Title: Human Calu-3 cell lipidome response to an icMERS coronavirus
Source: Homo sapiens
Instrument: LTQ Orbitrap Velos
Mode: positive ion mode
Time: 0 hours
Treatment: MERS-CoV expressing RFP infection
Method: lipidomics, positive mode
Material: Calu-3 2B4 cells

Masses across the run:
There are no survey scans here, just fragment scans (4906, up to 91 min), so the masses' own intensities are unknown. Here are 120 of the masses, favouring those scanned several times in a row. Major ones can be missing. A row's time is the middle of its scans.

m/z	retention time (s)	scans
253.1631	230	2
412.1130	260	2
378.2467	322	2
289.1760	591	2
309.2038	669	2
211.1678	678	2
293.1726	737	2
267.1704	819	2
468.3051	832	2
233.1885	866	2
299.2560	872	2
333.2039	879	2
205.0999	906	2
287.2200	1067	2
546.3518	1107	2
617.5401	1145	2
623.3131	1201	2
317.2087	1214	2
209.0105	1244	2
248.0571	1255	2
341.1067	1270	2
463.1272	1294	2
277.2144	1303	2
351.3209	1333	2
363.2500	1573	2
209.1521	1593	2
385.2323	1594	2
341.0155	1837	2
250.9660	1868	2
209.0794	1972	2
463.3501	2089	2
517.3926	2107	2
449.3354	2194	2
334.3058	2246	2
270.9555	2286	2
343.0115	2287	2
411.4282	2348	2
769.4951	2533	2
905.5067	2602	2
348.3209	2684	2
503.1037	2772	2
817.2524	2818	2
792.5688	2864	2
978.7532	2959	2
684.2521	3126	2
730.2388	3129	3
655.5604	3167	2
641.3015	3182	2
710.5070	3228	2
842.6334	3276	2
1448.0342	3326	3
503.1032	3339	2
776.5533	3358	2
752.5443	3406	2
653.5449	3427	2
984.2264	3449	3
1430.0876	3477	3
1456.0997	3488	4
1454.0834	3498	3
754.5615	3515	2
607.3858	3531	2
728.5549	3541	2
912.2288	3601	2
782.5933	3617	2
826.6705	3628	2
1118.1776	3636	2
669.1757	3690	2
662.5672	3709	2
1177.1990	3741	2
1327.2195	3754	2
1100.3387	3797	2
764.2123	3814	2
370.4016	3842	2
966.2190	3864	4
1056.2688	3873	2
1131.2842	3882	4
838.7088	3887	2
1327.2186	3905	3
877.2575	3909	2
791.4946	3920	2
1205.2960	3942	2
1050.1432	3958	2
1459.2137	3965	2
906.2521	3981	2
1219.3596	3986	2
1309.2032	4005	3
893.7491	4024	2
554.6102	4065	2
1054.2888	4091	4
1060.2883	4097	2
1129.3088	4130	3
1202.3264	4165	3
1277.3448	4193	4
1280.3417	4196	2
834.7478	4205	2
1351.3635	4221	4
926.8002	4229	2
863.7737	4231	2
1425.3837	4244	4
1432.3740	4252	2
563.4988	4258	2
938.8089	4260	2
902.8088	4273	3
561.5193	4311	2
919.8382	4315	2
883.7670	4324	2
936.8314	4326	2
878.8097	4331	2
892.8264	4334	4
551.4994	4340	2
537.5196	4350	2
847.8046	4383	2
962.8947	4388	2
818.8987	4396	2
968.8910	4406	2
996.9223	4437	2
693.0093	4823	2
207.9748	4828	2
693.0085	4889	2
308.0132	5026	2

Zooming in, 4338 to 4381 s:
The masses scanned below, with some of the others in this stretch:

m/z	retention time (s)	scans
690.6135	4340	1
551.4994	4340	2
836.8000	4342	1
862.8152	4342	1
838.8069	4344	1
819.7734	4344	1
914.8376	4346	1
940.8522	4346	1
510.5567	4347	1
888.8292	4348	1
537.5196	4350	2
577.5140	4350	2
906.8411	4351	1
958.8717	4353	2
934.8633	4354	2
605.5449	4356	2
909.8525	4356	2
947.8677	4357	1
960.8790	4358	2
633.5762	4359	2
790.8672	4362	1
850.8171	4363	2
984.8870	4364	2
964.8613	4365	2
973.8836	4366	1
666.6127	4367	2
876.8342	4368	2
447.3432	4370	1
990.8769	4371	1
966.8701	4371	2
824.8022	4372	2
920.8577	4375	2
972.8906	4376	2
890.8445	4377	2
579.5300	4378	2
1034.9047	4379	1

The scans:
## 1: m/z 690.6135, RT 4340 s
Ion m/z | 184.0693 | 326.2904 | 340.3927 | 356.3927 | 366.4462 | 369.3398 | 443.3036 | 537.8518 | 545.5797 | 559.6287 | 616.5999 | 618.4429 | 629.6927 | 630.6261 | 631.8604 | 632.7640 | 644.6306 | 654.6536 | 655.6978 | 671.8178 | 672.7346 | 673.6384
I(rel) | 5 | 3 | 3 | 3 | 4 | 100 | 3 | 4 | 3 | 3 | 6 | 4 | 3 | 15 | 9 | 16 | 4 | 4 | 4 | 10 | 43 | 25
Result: Ion formula probably C47H80NO2+. This scan alone may not settle the call.

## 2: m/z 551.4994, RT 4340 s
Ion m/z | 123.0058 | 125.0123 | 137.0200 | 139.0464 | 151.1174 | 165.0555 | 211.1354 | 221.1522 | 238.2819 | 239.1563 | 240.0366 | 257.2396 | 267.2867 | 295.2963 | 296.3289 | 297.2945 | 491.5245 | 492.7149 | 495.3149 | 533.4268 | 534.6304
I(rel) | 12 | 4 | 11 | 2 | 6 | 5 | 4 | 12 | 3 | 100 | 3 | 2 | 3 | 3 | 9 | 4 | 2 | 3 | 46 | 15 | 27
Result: Ion formula C35H67O4+; adduct and structure open. This scan alone may not settle the call.

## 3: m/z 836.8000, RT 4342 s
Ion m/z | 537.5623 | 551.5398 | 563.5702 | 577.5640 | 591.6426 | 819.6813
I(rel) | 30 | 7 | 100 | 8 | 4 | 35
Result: Ion formula probably C53H106NO5+. Much of the strong signal is not assigned to this ion.

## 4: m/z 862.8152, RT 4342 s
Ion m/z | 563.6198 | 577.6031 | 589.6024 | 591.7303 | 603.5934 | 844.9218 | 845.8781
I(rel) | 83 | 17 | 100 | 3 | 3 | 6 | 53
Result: Ion formula probably C55H108NO5+. This scan alone may not settle the call.

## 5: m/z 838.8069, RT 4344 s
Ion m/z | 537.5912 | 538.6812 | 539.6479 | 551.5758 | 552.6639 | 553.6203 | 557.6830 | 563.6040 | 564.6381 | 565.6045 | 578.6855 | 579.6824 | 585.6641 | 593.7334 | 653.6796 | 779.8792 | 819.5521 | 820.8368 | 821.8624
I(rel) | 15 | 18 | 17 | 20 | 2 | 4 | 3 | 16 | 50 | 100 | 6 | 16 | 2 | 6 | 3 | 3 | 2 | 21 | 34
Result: Ion formula probably C53H106NO5+. The selected precursor is its M+2 isotope peak.

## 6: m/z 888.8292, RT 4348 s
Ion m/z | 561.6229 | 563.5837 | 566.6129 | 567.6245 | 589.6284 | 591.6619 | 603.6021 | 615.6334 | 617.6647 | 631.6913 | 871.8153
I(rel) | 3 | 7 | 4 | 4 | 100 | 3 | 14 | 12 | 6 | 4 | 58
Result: Ion formula probably C57H110NO5+. This scan alone may not settle the call. (p = 0.72).
Peak assignments: m/z 589.6284 C41H81O+

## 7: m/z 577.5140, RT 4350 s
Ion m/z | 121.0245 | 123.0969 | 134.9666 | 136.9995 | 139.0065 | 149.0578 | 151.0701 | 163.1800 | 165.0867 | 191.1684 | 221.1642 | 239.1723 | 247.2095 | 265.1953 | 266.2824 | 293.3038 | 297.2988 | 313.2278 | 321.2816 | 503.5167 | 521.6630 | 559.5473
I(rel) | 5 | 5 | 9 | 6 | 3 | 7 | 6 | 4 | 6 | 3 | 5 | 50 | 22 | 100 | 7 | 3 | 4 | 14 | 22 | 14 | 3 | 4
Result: Ion formula probably C37H69O4+. This scan alone may not settle the call.

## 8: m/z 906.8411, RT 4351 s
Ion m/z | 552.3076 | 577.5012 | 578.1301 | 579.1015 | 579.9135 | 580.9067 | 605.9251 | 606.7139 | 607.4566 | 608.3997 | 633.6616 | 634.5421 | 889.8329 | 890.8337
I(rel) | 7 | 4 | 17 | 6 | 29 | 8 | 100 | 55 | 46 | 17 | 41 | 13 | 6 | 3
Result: Ion formula probably C57H112NO6+. Much of the strong signal is not assigned to this ion.

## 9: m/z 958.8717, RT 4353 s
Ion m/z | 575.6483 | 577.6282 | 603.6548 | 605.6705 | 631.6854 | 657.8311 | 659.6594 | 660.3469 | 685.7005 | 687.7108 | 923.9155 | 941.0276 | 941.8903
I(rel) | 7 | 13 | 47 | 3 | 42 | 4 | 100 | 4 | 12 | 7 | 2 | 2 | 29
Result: Ion formula probably C61H116NO6+.

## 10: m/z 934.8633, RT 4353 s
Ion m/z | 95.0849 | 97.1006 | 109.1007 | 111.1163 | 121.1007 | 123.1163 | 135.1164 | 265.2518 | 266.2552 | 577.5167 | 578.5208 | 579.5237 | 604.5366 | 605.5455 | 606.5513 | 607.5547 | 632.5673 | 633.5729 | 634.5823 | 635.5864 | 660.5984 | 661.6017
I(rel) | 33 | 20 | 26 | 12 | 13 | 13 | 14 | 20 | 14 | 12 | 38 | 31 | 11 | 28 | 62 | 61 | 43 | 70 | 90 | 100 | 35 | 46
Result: Ion formula C59H114NO6+; adduct and structure open. The selected precursor is its M+2 isotope peak.

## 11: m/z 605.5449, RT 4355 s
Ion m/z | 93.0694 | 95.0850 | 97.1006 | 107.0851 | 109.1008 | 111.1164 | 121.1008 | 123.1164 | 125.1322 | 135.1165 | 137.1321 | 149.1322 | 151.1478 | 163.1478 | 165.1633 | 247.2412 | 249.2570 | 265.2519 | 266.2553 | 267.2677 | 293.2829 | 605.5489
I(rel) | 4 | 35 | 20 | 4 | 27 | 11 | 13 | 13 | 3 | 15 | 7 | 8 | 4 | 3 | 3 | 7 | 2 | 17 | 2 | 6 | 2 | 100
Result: Ion formula C39H73O4+; adduct and structure open. (p = 0.96). Likely class: Glycerolipids.
Peak assignments: m/z 605.5489 C39H73O4+ precursor; m/z 293.2829 C20H37O+; m/z 267.2677 C18H35O+; m/z 265.2519 C18H33O+; m/z 249.2570 C18H33+; m/z 247.2412 C18H31+; m/z 165.1633 C12H21+; m/z 163.1478 C12H19+; m/z 151.1478 C11H19+; m/z 149.1322 C11H17+; m/z 137.1321 C10H17+; m/z 135.1165 C10H15+; m/z 125.1322 C9H17+; m/z 123.1164 C9H15+; m/z 121.1008 C9H13+; m/z 111.1164 C8H15+; m/z 109.1008 C8H13+; m/z 107.0851 C8H11+; m/z 97.1006 C7H13+; m/z 95.0850 C7H11+; m/z 93.0694 C7H9+

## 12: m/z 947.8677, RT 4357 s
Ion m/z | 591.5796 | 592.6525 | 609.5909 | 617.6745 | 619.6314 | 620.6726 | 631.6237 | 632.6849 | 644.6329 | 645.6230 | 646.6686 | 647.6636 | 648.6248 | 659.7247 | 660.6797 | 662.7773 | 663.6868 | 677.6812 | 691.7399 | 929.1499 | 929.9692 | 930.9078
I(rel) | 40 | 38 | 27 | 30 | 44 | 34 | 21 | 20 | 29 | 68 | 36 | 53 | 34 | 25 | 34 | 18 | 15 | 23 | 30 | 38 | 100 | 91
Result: Ion formula probably C59H115N2O6+. Another ion of the same compound would help confirm this.

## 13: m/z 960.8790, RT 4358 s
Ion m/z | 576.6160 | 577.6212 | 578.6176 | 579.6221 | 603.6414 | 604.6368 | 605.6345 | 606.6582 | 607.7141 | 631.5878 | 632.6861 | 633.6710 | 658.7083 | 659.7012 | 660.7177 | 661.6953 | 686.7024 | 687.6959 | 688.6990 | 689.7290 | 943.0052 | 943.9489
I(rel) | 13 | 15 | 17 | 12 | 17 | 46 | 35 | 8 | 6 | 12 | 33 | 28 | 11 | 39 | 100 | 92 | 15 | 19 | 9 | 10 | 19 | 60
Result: Ion formula probably C61H116NO6+. The selected precursor is its M+2 isotope peak.

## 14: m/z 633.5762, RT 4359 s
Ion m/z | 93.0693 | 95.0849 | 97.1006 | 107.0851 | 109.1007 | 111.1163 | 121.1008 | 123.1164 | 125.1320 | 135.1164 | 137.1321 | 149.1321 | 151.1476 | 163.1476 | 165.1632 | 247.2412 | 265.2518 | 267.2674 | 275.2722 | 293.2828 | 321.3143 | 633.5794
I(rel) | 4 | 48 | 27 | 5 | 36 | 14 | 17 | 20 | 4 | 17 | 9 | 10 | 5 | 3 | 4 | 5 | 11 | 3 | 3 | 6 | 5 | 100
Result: Ion formula probably C41H77O4+. (p = 0.81).
Peak assignments: m/z 633.5794 C41H77O4+ precursor; m/z 321.3143 C22H41O+; m/z 293.2828 C20H37O+; m/z 275.2722 C20H35+; m/z 267.2674 C18H35O+; m/z 265.2518 C18H33O+; m/z 247.2412 C18H31+; m/z 165.1632 C12H21+; m/z 163.1476 C12H19+; m/z 151.1476 C11H19+; m/z 149.1321 C11H17+; m/z 137.1321 C10H17+; m/z 135.1164 C10H15+; m/z 125.1320 C9H17+; m/z 123.1164 C9H15+; m/z 121.1008 C9H13+; m/z 111.1163 C8H15+; m/z 109.1007 C8H13+; m/z 107.0851 C8H11+; m/z 97.1006 C7H13+; m/z 95.0849 C7H11+; m/z 93.0693 C7H9+

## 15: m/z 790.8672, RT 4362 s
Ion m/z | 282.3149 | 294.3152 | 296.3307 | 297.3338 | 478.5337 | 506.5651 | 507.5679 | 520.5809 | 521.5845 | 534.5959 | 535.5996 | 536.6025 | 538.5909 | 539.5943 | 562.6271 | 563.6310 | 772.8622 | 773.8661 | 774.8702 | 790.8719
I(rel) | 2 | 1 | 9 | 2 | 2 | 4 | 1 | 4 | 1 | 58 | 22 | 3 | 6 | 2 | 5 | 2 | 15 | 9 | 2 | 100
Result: [M+H]+ of C54H111NO; a weak lead is N,N-dioctadecyloctadecan-1-amine oxide, CCCCCCCCCCCCCCCCCC[N+]([O-])(CCCCCCCCCCCCCCCCCC)CCCCCCCCCCCCCCCCCC or something close to it. (p = 0.60).
Peak assignments: m/z 790.8719 C54H112NO+ precursor; m/z 772.8622 C54H110N+ (loss of H2O); m/z 562.6271 C39H80N+; m/z 538.5909 C36H76NO+; m/z 534.5959 C37H76N+; m/z 520.5809 C36H74N+; m/z 506.5651 C35H72N+; m/z 296.3307 C20H42N+

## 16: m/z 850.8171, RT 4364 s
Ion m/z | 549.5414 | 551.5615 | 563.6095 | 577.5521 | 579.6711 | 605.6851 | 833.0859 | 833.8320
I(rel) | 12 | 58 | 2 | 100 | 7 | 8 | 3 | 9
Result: Ion formula probably C54H108NO5+. (p = 0.61).
Peak assignments: m/z 577.5521 C38H73O3+

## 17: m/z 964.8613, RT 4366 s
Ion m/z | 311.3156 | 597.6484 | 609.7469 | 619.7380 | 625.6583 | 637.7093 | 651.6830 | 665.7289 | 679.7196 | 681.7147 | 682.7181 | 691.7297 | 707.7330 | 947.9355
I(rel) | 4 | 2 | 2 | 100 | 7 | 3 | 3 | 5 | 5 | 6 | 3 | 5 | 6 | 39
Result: Ion formula probably C63H114NO5+. This scan alone may not settle the call.

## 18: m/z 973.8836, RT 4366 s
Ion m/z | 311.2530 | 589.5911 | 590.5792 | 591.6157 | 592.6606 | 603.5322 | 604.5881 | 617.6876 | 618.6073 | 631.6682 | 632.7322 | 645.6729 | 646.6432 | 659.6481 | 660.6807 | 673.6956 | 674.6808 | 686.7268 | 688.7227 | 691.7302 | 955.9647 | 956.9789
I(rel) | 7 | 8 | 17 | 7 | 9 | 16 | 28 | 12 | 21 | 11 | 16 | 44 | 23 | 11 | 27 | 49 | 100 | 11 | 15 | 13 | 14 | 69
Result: Ion formula probably C61H117N2O6+. Another ion of the same compound would help confirm this.

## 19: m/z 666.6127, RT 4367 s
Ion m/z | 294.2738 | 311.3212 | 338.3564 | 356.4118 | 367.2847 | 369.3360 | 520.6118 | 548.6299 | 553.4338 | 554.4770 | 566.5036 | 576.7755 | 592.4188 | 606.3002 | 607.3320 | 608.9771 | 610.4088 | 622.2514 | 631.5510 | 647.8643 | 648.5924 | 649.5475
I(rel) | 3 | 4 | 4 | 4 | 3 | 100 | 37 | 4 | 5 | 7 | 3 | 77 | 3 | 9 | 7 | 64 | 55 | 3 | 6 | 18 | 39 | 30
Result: Ion formula probably C45H80NO2+. This scan alone may not settle the call.

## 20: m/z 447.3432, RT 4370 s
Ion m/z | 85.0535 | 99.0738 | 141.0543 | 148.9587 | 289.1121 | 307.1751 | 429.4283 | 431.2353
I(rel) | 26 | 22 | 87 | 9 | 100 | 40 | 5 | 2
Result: Ion formula probably C28H47O4+. This scan alone may not settle the call. Much of the strong signal is not assigned to this ion.

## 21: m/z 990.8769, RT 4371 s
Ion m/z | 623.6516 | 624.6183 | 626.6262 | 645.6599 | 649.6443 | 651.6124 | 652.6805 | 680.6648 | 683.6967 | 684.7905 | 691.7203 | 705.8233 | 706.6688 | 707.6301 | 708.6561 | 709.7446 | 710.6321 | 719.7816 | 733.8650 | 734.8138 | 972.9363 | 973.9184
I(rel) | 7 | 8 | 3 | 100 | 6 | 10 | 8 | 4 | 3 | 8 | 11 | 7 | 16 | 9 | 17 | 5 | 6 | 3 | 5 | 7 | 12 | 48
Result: Ion formula probably C65H116NO5+. This scan alone may not settle the call.

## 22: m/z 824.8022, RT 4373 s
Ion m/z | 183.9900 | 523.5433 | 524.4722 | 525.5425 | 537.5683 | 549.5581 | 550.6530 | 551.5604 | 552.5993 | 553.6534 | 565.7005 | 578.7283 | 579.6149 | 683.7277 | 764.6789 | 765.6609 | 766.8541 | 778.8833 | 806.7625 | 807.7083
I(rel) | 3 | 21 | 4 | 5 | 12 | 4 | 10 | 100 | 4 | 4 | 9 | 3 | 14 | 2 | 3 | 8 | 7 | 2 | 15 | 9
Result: Ion formula probably C52H106NO5+. This scan alone may not settle the call. (p = 0.90).
Peak assignments: m/z 549.5581 C37H73O2+; m/z 523.5433 C35H71O2+

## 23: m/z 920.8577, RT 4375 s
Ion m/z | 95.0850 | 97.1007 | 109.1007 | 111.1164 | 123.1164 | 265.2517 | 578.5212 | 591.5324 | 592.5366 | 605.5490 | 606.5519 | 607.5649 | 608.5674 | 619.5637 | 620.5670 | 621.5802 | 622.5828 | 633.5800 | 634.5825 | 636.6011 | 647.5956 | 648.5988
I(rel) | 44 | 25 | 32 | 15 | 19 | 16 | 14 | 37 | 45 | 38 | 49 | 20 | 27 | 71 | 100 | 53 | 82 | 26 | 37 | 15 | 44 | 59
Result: triacylglycerol; TG 55:1; C58H110O6; [M+NH4]+.
Peak assignments: m/z 647.5956 C42H79O4+; m/z 633.5800 C41H77O4+; m/z 621.5802 C40H77O4+; m/z 619.5637 C40H75O4+; m/z 607.5649 C39H75O4+; m/z 605.5490 C39H73O4+; m/z 591.5324 C38H71O4+; m/z 265.2517 C18H33O+; m/z 123.1164 C9H15+; m/z 111.1164 C8H15+; m/z 109.1007 C8H13+; m/z 97.1007 C7H13+; m/z 95.0850 C7H11+

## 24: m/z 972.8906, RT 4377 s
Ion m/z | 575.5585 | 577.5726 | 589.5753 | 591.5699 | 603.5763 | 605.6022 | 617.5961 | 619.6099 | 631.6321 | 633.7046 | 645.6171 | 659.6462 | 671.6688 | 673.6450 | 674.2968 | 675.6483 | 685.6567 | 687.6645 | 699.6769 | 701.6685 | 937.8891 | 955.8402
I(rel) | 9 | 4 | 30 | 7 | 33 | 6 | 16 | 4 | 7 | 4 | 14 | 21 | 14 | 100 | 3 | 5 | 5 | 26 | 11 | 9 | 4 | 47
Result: Ion formula probably C62H118NO6+. (p = 0.64).
Peak assignments: m/z 687.6645 C46H87O3+; m/z 673.6450 C45H85O3+; m/z 671.6688 C46H87O2+; m/z 645.6171 C43H81O3+; m/z 591.5699 C39H75O3+

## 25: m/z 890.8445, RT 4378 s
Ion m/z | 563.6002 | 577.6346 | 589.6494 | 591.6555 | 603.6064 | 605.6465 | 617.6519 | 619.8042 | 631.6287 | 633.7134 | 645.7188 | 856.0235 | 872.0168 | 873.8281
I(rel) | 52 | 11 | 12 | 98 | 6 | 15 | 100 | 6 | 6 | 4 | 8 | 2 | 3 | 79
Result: Ion formula probably C57H112NO5+. This scan alone may not settle the call.

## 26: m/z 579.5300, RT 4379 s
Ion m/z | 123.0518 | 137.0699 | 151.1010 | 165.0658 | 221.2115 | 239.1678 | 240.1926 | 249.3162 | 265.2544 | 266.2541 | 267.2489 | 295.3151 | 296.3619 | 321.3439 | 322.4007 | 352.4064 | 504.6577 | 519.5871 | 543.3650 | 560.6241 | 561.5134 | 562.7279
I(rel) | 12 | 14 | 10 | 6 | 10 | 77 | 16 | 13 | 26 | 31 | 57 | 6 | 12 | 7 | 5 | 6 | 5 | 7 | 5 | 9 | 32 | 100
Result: Ion formula C37H71O4+; adduct and structure open. This scan alone may not settle the call.

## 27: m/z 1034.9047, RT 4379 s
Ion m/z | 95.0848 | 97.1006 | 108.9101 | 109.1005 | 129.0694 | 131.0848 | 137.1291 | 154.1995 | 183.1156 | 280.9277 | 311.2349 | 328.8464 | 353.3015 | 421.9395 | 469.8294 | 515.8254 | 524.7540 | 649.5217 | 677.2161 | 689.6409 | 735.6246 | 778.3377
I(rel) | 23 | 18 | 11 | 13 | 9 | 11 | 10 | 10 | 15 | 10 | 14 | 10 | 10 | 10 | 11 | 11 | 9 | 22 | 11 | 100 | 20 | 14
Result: C67H120NO6+; most likely C67H116O6 as [M+NH4]+. No structure assigned. (p = 0.98). Likely class: Glycerolipids.
Peak assignments: m/z 735.6246 C49H83O4+; m/z 689.6409 C45H85O4+; m/z 311.2349 C22H31O+; m/z 183.1156 C14H15+; m/z 131.0848 C10H11+; m/z 129.0694 C10H9+; m/z 109.1005 C8H13+; m/z 97.1006 C7H13+; m/z 95.0848 C7H11+

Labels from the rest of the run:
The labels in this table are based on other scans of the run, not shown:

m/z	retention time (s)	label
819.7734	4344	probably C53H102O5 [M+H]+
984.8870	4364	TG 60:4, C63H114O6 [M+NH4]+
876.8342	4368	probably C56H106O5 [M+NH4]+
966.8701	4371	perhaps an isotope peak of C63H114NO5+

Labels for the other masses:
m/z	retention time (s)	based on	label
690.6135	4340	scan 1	tentatively C47H80NO2+
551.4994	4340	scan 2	probably C35H67O4+
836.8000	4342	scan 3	tentatively C53H106NO5+ (the spectrum may be mixed)
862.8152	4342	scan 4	tentatively C55H108NO5+
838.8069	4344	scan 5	perhaps an isotope peak of C53H106NO5+
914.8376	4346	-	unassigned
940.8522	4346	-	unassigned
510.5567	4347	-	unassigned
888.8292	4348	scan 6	tentatively C57H110NO5+
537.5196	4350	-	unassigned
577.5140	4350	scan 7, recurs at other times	tentatively C37H69O4+ (perhaps background, or a peak's tail)
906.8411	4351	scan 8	tentatively C57H112NO6+ (the spectrum may be mixed)
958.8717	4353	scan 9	tentatively C61H116NO6+
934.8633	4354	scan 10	perhaps an isotope peak of C59H114NO6+
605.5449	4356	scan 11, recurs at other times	C39H73O4+ (perhaps background, or a peak's tail)
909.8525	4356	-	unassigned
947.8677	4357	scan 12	tentatively C59H115N2O6+
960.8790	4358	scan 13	perhaps an isotope peak of C61H116NO6+
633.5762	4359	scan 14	tentatively C41H77O4+
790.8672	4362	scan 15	tentatively N,N-dioctadecyloctadecan-1-amine oxide or an isomer, C54H111NO [M+H]+, usually a lab contaminant
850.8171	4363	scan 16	tentatively C54H108NO5+
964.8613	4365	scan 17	tentatively C63H114NO5+
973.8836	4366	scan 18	tentatively C61H117N2O6+
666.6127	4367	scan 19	tentatively C45H80NO2+
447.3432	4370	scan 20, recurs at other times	tentatively C28H47O4+ (the spectrum may be mixed) (perhaps background, or a peak's tail)
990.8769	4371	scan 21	tentatively C65H116NO5+
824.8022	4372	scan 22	tentatively C52H106NO5+
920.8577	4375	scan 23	TG 55:1, C58H110O6 [M+NH4]+
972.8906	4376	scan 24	tentatively C62H118NO6+
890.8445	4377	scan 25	tentatively C57H112NO5+
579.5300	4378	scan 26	probably C37H71O4+
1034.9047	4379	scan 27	probably C67H116O6 [M+NH4]+